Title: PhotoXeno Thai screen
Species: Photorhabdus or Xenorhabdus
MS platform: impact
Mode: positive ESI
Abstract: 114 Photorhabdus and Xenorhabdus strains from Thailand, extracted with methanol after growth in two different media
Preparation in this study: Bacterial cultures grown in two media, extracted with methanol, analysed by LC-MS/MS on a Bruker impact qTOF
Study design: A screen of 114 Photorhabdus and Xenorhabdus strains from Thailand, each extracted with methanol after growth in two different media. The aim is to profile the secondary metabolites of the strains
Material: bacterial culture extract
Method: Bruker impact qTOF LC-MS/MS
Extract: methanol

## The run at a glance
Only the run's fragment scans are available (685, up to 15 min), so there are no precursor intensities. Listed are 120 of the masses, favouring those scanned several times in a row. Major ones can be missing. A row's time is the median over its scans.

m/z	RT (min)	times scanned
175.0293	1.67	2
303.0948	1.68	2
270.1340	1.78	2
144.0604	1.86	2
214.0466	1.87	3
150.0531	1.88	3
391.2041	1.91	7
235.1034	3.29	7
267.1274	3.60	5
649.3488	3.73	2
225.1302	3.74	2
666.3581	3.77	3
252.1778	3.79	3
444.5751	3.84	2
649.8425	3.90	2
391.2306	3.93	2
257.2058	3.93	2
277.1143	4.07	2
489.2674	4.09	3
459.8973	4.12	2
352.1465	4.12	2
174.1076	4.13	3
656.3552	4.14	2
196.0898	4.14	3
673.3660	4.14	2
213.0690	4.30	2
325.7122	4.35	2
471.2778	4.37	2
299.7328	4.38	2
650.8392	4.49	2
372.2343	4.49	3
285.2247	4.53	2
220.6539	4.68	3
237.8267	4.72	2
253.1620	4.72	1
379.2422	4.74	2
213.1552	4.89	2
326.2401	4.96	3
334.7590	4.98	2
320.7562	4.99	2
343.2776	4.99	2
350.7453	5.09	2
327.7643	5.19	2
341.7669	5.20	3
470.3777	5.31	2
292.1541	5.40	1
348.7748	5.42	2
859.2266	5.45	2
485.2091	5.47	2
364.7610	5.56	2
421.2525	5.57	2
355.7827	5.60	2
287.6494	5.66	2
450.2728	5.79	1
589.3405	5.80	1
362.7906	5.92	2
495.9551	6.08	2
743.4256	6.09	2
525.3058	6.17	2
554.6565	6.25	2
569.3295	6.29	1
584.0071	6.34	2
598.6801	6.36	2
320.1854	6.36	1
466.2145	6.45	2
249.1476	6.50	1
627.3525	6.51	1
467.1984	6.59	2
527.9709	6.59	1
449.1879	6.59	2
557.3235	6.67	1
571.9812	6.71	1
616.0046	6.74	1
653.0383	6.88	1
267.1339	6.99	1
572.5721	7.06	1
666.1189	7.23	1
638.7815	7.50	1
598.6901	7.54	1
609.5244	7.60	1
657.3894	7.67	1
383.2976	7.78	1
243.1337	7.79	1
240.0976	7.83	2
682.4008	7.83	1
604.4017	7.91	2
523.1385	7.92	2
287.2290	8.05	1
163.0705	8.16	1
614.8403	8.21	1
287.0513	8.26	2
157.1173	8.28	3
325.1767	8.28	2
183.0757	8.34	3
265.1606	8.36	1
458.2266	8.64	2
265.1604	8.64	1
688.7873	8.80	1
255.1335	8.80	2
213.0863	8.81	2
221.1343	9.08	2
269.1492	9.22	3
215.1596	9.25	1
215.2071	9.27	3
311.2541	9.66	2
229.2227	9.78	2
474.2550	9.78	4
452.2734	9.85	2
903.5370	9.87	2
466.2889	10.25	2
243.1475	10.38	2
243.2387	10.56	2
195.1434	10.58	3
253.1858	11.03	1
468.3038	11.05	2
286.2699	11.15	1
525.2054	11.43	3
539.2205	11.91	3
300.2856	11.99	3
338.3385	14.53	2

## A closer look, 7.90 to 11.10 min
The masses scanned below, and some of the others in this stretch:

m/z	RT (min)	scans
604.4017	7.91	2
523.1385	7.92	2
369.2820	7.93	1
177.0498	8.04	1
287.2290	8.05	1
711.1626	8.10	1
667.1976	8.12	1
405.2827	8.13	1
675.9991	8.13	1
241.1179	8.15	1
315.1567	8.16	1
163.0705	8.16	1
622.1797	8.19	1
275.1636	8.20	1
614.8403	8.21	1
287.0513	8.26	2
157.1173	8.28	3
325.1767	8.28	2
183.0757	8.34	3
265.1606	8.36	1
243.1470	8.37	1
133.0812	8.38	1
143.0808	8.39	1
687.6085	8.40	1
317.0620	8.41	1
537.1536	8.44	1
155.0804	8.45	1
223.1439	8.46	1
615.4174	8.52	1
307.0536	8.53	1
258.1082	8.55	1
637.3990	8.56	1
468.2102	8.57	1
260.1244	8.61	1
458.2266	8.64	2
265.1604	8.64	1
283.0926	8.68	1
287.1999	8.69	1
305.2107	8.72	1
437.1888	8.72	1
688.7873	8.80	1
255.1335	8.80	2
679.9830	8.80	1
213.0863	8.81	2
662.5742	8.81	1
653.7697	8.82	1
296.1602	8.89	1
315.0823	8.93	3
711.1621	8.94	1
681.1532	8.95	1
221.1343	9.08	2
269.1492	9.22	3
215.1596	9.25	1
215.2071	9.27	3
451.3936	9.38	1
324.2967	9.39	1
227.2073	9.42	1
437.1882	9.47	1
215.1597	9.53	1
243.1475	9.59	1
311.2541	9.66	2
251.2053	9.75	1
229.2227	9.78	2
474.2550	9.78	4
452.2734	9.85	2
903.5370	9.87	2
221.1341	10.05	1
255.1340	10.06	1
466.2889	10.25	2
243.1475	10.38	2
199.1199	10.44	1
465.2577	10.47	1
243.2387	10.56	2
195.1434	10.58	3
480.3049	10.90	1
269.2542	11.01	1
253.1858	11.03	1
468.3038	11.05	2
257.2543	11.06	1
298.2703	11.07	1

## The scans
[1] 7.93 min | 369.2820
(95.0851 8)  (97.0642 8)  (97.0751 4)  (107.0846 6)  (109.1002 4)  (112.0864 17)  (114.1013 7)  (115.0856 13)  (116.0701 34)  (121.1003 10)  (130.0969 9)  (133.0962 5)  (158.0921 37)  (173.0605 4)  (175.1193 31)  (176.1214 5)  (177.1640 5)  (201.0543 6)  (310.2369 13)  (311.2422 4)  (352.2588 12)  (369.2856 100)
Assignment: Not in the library, but it fragments like FA 12:1 amide of arginine offset by +14.0157 = +CH2. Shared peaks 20, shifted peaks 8. Likely C19H36N4O3, observed as [M+H]+. Likely change: one more CH2 (methylated form or homolog). The formula is firmer than the structure.
Annotated peaks:
  369.2856 C19H37N4O3+ (precursor)
  352.2588 C19H34N3O3+
  310.2369 C18H32NO3+
  177.1640 C13H21+
  158.0921 C6H12N3O2+
  133.0962 C5H13N2O2+
  130.0969 C5H12N3O+
  121.1003 C9H13+
  116.0701 C5H10NO2+
  115.0856 C5H11N2O+
  114.1013 C5H12N3+
  112.0864 C5H10N3+
  109.1002 C8H13+
  107.0846 C8H11+
  97.0751 C5H9N2+
  95.0851 C7H11+

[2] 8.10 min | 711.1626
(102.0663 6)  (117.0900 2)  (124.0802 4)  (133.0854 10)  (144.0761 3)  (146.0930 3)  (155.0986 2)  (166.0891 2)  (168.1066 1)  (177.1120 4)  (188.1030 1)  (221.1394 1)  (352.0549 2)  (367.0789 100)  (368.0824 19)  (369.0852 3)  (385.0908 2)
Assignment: The ion is C36H32NaO14+.
Annotated peaks:
  133.0854 C6H13O3+

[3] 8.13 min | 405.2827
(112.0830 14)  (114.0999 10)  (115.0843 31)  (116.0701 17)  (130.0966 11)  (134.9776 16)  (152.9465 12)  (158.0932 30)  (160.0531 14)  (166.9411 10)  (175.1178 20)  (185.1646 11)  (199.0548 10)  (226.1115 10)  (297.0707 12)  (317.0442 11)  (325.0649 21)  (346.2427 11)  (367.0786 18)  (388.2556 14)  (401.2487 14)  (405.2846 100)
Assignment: Tentative composition C22H37N4O3+. This scan alone may not settle the call.

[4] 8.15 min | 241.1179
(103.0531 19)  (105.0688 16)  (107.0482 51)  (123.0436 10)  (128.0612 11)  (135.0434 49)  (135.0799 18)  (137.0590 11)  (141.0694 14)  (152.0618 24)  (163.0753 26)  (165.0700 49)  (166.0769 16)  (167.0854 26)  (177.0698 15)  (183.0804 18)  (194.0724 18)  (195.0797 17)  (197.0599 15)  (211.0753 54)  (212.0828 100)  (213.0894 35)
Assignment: Tentative composition C16H17O2+. Possibly formed in the source.
Annotated peaks:
  213.0894 C14H13O2+
  211.0753 C14H11O2+
  197.0599 C13H9O2+
  195.0797 C14H11O+
  183.0804 C13H11O+
  177.0698 C14H9+
  167.0854 C13H11+
  165.0700 C13H9+
  163.0753 C10H11O2+
  141.0694 C11H9+
  137.0590 C8H9O2+
  135.0799 C9H11O+
  135.0434 C8H7O2+
  123.0436 C7H7O2+
  107.0482 C7H7O+
  105.0688 C8H9+
  103.0531 C8H7+

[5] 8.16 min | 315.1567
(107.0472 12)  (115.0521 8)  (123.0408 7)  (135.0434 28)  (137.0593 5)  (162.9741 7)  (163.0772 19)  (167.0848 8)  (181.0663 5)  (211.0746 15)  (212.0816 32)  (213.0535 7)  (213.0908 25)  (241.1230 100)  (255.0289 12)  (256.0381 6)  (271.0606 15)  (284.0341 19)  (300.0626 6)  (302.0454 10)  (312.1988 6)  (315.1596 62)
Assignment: Tentative composition C19H23O4+.
Possible structures for C19H22O4 [M+H]+ (probability):
  CCOc1cc(C(c2ccccc2)C(C)C(=O)O)ccc1OC (0.05)
  methyl 3-(3-ethoxy-4-methoxyphenyl)-3-phenylpropanoate, CCOc1cc(C(CC(=O)OC)c2ccccc2)ccc1OC (0.04)
  COC(=O)CCc1cc(C)c(Oc2ccc(OC)cc2)c(C)c1 (0.03)
  not listed (0.88)
Annotated peaks:
  315.1596 C19H23O4+ (precursor)
  241.1230 C16H17O2+
  213.0908 C14H13O2+
  213.0535 C13H9O3+
  211.0746 C14H11O2+
  167.0848 C13H11+
  137.0593 C8H9O2+
  135.0434 C8H7O2+
  115.0521 C9H7+
  107.0472 C7H7O+

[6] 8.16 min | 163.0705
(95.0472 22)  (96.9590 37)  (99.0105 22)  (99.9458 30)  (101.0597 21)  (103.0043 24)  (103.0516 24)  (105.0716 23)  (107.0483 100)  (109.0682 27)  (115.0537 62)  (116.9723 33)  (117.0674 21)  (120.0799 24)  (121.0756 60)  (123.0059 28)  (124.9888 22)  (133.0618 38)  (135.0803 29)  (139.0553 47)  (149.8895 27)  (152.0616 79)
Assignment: Unassigned.

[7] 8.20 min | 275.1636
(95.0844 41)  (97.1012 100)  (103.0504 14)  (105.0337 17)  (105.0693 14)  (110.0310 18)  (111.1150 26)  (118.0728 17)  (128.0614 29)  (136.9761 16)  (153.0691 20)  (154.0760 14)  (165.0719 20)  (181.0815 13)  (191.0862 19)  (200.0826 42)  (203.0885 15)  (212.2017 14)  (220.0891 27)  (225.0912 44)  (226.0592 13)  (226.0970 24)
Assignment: Tentative composition C17H23O3+.

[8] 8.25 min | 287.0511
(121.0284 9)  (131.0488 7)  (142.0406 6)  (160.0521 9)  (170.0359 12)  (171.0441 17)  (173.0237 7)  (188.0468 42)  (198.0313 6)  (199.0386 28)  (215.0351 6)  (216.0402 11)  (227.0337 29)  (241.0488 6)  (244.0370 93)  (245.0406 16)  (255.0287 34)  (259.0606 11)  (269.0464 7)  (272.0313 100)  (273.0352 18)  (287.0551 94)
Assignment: Formula candidates: C15H11O6+, score 0.53; C9H12N4O5P+, score 0.14. The first would be C15H10O6 as [M+H]+. If C15H11O6+: fragments: 259.0606 C14H11O5+, 241.0488 C14H9O4+, 227.0337 C13H7O4+, 215.0351 C12H7O4+, 199.0386 C12H7O3+, 171.0441 C11H7O2+, 131.0488 C9H7O+, 121.0284 C7H5O2+.

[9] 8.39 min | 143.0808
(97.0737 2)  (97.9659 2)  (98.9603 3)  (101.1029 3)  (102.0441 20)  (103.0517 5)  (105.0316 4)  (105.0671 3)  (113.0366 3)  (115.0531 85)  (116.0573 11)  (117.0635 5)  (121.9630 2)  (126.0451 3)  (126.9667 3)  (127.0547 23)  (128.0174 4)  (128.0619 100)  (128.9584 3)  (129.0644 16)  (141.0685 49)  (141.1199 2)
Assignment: Tentative composition C6H11N2O2+. Much of the strong signal is not assigned to this ion.

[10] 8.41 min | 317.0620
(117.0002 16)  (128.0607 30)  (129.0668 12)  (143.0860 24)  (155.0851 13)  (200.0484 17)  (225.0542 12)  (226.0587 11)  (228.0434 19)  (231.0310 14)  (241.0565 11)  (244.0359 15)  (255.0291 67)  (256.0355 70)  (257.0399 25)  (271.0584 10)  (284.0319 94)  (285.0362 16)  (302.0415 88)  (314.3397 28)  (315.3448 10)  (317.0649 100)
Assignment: Tentative composition C16H13O7+.
Annotated peaks:
  317.0649 C16H13O7+ (precursor)
  271.0584 C15H11O5+
  225.0542 C14H9O3+
  155.0851 C12H11+

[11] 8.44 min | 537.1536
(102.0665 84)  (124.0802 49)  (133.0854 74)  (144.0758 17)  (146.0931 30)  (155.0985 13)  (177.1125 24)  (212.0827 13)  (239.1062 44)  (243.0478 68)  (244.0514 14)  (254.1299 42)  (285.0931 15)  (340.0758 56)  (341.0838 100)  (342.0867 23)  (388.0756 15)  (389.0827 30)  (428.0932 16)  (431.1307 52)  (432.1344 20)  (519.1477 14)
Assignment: Formula candidates: C25H29O13+, score 0.37; C23H30NaO13+, score 0.16; C29H29O8S+, score 0.14. Losses from the precursor: H2O to 519.1477.

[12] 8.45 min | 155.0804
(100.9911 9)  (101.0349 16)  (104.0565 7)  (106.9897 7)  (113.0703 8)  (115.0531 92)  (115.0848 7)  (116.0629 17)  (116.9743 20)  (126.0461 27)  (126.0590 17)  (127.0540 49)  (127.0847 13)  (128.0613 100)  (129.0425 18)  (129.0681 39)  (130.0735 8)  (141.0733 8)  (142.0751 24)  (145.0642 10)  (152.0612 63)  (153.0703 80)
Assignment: Losses from the precursor: CO to 127.0847. Small ions: 115.0848 C5H11N2O+.

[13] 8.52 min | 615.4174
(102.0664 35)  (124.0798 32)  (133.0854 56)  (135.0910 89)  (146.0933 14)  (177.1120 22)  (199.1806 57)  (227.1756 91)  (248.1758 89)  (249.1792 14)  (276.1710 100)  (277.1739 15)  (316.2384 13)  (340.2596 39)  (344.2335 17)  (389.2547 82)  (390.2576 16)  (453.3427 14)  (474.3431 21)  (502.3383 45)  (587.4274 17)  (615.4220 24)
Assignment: [M+H]+ of C33H54N6O5; probably GameXPeptide F, CC(C)CC1NC(=O)C(Cc2ccc(N)cc2)NC(=O)C(CC(C)C)NC(=O)C(CC(C)C)NC(=O)C(CC(C)C)NC1=O or a near isomer. Class: Carboxylic acids and derivatives.
Annotated peaks:
  615.4220 C33H55N6O5+ (precursor)
  587.4274 C32H55N6O4+
  389.2547 C21H33N4O3+
  344.2335 C20H30N3O2+
  316.2384 C19H30N3O+
  248.1758 C14H22N3O+
  199.1806 C11H23N2O+
  135.0910 C8H11N2+
  102.0664 C3H8N3O+

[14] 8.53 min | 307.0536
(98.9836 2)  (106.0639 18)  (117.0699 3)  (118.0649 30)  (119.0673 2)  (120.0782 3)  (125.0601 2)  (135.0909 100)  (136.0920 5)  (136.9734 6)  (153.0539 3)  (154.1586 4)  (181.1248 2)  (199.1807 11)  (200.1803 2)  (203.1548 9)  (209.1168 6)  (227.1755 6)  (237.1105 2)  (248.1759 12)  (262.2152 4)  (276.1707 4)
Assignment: Formula candidates: C13H11N2O7+, score 0.21.

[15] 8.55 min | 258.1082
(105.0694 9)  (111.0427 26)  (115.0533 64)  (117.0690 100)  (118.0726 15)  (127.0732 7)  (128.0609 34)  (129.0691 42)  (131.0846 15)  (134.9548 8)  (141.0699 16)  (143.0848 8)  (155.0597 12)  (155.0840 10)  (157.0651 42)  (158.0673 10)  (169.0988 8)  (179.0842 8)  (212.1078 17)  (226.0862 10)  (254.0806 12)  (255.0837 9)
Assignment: Formula candidates: C15H16NO3+, score 0.31; C8H21NO6P+, score 0.23.

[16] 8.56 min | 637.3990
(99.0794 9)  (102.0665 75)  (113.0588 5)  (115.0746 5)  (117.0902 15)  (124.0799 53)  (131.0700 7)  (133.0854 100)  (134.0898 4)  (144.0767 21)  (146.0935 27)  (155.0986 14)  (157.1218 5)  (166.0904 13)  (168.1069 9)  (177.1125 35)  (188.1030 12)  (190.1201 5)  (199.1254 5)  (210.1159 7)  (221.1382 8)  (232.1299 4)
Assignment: Appears at about the same time as scan 13, and together they fit one molecule, C33H54N6O5, as [M+H]+ there and [M+Na]+ here. [M+Na]+ of C33H54N6O5; a weak lead is GameXPeptide F, CC(C)CC1NC(=O)C(Cc2ccc(N)cc2)NC(=O)C(CC(C)C)NC(=O)C(CC(C)C)NC(=O)C(CC(C)C)NC1=O or something close to it. Class: Carboxylic acids and derivatives. Another ion of the same compound would help confirm this.
Annotated peaks:
  157.1218 C9H17O2+
  146.0935 C8H13NNa+
  131.0700 C6H11O3+
  117.0902 C6H13O2+
  115.0746 C6H11O2+
  113.0588 C6H9O2+
  102.0665 C3H8N3O+
  99.0794 C6H11O+

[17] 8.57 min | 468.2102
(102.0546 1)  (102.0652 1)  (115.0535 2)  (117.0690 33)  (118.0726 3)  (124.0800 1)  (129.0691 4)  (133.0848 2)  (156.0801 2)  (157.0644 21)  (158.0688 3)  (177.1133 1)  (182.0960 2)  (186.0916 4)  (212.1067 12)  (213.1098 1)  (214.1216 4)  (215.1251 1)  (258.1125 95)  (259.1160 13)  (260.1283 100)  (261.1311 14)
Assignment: Tentative composition C25H30N3O6+.
Possible structures for C25H29N3O6 [M+H]+ (probability):
  CCOC(=O)C(CCc1ccccc1)N(N=O)C(C)C(=O)N1Cc2ccccc2CC1C(=O)O (0.19)
  not listed (0.81)
Annotated peaks:
  260.1283 C15H18NO3+
  258.1125 C15H16NO3+
  212.1067 C14H14NO+
  186.0916 C12H12NO+
  157.0644 C11H9O+
  129.0691 C10H9+
  117.0690 C9H9+

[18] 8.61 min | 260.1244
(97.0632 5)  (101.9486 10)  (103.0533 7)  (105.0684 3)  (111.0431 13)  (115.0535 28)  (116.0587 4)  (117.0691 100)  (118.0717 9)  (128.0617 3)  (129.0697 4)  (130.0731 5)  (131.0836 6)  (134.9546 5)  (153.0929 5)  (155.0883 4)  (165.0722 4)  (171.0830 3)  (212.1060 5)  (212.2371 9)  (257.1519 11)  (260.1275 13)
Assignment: Tentative composition C15H18NO3+. This scan alone may not settle the call.
Annotated peaks:
  260.1275 C15H18NO3+ (precursor)
  212.1060 C14H14NO+
  131.0836 C10H11+
  129.0697 C10H9+
  117.0691 C9H9+
  115.0535 C9H7+
  111.0431 C6H7O2+
  103.0533 C8H7+
  97.0632 C6H9O+

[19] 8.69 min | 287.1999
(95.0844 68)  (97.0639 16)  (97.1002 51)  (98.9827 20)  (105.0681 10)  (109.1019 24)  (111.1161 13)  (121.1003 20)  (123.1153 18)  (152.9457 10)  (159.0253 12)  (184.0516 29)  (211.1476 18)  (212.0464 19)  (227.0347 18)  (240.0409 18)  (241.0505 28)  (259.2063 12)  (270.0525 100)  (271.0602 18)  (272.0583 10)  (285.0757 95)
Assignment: Losses from the precursor: CO to 259.2063. Small ions: 111.1161 C8H15+, 109.1019 C8H13+, 97.1002 C7H13+.

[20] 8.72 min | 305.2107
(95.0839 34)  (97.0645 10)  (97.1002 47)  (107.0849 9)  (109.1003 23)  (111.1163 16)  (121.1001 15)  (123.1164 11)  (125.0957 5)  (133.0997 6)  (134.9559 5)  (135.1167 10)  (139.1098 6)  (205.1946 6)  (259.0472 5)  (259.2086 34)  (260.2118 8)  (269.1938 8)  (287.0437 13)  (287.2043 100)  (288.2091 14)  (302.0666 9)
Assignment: Tentative composition C19H29O3+. This scan alone may not settle the call.
Annotated peaks:
  205.1946 C15H25+
  139.1098 C9H15O+
  135.1167 C10H15+
  133.0997 C10H13+
  125.0957 C8H13O+
  123.1164 C9H15+
  121.1001 C9H13+
  111.1163 C8H15+
  109.1003 C8H13+
  107.0849 C8H11+
  97.1002 C7H13+
  97.0645 C6H9O+
  95.0839 C7H11+

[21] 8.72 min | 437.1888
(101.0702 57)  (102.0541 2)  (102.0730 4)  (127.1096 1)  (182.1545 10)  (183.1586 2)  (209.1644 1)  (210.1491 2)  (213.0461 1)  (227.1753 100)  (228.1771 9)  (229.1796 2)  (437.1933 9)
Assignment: Tentative composition C24H30NaO6+. Another ion of the same compound would help confirm this.

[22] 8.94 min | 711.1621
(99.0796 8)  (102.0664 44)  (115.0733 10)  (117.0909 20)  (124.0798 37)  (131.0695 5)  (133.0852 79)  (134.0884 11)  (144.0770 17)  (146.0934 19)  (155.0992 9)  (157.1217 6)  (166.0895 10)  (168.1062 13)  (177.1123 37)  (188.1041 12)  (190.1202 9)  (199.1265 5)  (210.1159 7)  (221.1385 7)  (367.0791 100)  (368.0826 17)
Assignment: The ion is C36H32NaO14+.
Annotated peaks:
  177.1123 C8H17O4+
  157.1217 C9H17O2+
  133.0852 C6H13O3+
  131.0695 C6H11O3+
  117.0909 C6H13O2+
  115.0733 C6H11O2+
  99.0796 C6H11O+

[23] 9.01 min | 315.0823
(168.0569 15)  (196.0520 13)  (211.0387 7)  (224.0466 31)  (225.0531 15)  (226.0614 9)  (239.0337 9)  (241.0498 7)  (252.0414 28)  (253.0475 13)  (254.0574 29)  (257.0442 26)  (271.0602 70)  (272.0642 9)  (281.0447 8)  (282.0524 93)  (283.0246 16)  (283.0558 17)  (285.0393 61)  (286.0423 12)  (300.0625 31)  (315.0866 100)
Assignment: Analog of Obtusin (COc1cc2c(c(O)c1OC)C(=O)c1c(cc(C)c(O)c1OC)C2=O); mass difference -30.0106, -CH2O. (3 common, 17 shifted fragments) That gives C17H14O6 ([M+H]+). Treat the relationship as a lead only.
Annotated peaks:
  315.0866 C17H15O6+ (precursor)
  285.0393 C15H9O6+
  271.0602 C15H11O5+
  257.0442 C14H9O5+
  241.0498 C14H9O4+
  211.0387 C13H7O3+

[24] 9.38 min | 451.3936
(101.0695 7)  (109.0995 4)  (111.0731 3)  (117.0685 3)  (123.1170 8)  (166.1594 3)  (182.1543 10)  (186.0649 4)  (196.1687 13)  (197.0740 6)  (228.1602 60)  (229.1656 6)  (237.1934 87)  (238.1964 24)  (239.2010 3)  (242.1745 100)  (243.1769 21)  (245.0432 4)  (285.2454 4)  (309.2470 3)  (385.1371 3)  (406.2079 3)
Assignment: Small ions: 123.1170 C9H15+, 101.0695 C4H9N2O+.

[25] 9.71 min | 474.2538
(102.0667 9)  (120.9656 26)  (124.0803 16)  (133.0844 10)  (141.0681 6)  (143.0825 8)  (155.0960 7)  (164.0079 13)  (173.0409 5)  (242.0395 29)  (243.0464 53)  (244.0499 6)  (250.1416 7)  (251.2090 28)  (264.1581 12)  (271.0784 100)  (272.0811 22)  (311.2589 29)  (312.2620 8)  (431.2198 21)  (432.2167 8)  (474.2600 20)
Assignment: Tentative composition C21H42NNaO7P+. This scan alone may not settle the call.

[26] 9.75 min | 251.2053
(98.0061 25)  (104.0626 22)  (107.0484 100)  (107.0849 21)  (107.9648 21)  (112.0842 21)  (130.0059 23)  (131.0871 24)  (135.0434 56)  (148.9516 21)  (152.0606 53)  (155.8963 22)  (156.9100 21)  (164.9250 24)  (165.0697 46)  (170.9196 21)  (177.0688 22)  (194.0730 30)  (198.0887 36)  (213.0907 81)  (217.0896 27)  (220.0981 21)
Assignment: Tentative composition C13H28N2NaO+. Another ion of the same compound would help confirm this. Much of the strong signal is not assigned to this ion.

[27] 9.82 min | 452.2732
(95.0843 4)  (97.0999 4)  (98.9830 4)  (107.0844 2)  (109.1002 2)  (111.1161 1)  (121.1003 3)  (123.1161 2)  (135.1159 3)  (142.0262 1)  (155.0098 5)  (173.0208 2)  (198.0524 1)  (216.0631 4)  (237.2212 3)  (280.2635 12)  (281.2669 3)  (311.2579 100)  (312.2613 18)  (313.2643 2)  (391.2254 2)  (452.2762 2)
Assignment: [M+H]+ of LPE 16:1, C21H42NO7P (rule-based lipid annotation). Double-bond position and branching are not determined.
Annotated peaks:
  452.2762 C21H43NO7P+ (precursor)
  311.2579 C19H35O3+
  280.2635 C18H34NO+
  155.0098 C3H8O5P+
  95.0843 C7H11+

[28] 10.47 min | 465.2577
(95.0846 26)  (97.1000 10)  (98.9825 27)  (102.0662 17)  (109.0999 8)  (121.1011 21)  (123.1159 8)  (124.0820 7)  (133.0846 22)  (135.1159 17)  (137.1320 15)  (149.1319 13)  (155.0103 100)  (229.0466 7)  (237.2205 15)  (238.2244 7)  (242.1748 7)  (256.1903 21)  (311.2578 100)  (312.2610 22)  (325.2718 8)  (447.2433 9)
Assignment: The ion is C22H42O8P+. Class: Glycerophospholipids.
Annotated peaks:
  447.2433 C22H40O7P+
  325.2718 C20H37O3+
  311.2578 C19H35O3+
  237.2205 C16H29O+
  149.1319 C11H17+
  137.1320 C10H17+
  135.1159 C10H15+
  133.0846 C6H13O3+
  123.1159 C9H15+
  121.1011 C9H13+
  109.0999 C8H13+
  98.9825 H4O4P+
  97.1000 C7H13+
  95.0846 C7H11+

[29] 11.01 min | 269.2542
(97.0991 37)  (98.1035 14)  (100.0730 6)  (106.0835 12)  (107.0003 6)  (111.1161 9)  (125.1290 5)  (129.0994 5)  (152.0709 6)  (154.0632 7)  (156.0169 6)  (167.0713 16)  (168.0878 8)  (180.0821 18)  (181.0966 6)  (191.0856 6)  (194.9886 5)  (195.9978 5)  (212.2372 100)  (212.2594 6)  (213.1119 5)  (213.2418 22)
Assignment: Formula candidates: C16H33N2O+, score 0.10. Small ions: 97.0991 C7H13+.

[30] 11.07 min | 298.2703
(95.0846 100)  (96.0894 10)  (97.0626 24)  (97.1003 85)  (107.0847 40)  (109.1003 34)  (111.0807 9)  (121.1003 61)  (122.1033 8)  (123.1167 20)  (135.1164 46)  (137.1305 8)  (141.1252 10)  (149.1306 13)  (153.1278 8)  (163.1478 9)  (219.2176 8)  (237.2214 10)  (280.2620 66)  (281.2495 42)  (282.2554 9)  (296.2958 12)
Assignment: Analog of NAE 18:1; mass difference -28.0313, -C2H4. (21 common, 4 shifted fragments) Ion C18H36NO2+, neutral C18H35NO2. The link is tentative.
Annotated peaks:
  280.2620 C18H34NO+
  163.1478 C12H19+
  153.1278 C10H17O+
  149.1306 C11H17+
  137.1305 C10H17+
  135.1164 C10H15+
  123.1167 C9H15+
  121.1003 C9H13+
  111.0807 C7H11O+
  109.1003 C8H13+
  107.0847 C8H11+
  97.1003 C7H13+
  97.0626 C6H9O+
  95.0846 C7H11+

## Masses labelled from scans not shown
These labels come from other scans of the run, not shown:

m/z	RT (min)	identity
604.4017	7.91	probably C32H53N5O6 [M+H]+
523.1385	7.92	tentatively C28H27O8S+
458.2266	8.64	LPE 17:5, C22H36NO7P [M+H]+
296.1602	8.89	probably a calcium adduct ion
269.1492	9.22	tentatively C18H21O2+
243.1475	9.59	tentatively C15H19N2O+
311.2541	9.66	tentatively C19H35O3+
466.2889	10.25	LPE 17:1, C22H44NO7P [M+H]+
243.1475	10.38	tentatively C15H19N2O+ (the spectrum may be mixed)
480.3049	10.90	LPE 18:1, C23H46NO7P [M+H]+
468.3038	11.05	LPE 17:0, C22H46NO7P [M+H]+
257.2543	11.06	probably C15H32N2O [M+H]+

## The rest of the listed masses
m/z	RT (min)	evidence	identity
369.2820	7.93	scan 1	probably C19H36N4O3 [M+H]+
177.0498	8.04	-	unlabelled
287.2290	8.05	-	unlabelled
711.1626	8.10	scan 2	C36H32NaO14+
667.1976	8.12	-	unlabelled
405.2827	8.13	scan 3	tentatively C22H37N4O3+
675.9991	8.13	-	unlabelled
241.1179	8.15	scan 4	tentatively C16H17O2+
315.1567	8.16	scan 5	tentatively C19H23O4+
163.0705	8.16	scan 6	unlabelled
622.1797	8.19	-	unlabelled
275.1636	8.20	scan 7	tentatively C17H23O3+
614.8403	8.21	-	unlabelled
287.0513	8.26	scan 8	unlabelled
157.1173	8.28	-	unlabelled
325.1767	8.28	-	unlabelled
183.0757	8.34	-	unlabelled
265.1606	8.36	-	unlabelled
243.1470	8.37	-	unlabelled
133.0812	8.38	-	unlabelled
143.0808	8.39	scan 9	tentatively C6H11N2O2+ (the spectrum may be mixed)
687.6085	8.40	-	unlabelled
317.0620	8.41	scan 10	tentatively C16H13O7+
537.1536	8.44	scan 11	unlabelled
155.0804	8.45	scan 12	unlabelled
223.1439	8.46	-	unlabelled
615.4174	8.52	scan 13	likely GameXPeptide F or an isomer, C33H54N6O5 [M+H]+
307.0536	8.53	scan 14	unlabelled
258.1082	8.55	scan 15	unlabelled
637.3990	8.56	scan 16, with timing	probably [M+Na]+ of the molecule that gives 615.4174 (likely GameXPeptide F or an isomer)
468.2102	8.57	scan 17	tentatively C25H30N3O6+
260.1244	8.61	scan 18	tentatively C15H18NO3+
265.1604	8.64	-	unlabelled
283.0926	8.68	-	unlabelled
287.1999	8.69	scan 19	unlabelled
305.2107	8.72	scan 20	tentatively C19H29O3+
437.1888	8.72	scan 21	tentatively C24H30NaO6+
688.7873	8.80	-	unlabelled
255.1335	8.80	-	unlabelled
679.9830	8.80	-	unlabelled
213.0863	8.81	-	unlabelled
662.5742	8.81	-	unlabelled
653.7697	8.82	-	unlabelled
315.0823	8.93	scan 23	probably C17H14O6 [M+H]+
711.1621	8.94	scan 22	C36H32NaO14+
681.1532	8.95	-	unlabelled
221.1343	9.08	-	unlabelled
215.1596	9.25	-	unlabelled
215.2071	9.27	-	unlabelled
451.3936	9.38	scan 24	unlabelled
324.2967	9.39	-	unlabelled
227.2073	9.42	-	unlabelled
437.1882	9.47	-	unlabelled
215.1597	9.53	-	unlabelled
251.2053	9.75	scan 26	tentatively C13H28N2NaO+ (the spectrum may be mixed)
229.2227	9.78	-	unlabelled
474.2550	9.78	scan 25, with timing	probably [M+Na]+ of the molecule that gives 452.2734 (LPE 16:1)
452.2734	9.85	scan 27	LPE 16:1, C21H42NO7P [M+H]+
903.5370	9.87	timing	probably [2M+H]+ of the molecule that gives 452.2734 (LPE 16:1)
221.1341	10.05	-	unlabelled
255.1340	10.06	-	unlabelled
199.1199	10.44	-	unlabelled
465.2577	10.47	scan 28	C22H42O8P+
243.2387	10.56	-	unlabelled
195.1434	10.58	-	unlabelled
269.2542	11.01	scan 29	unlabelled
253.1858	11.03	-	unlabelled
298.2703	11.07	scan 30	C18H36NO2+

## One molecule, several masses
- At 8.52 min, 2 masses probably come from one molecule, likely GameXPeptide F or an isomer (C33H54N6O5): 615.4174 [M+H]+ and 637.3990 [M+Na]+.
- At 9.85 min, 3 masses probably come from one molecule, LPE 16:1 (C21H42NO7P): 452.2734 [M+H]+, 474.2550 [M+Na]+ and 903.5370 [2M+H]+.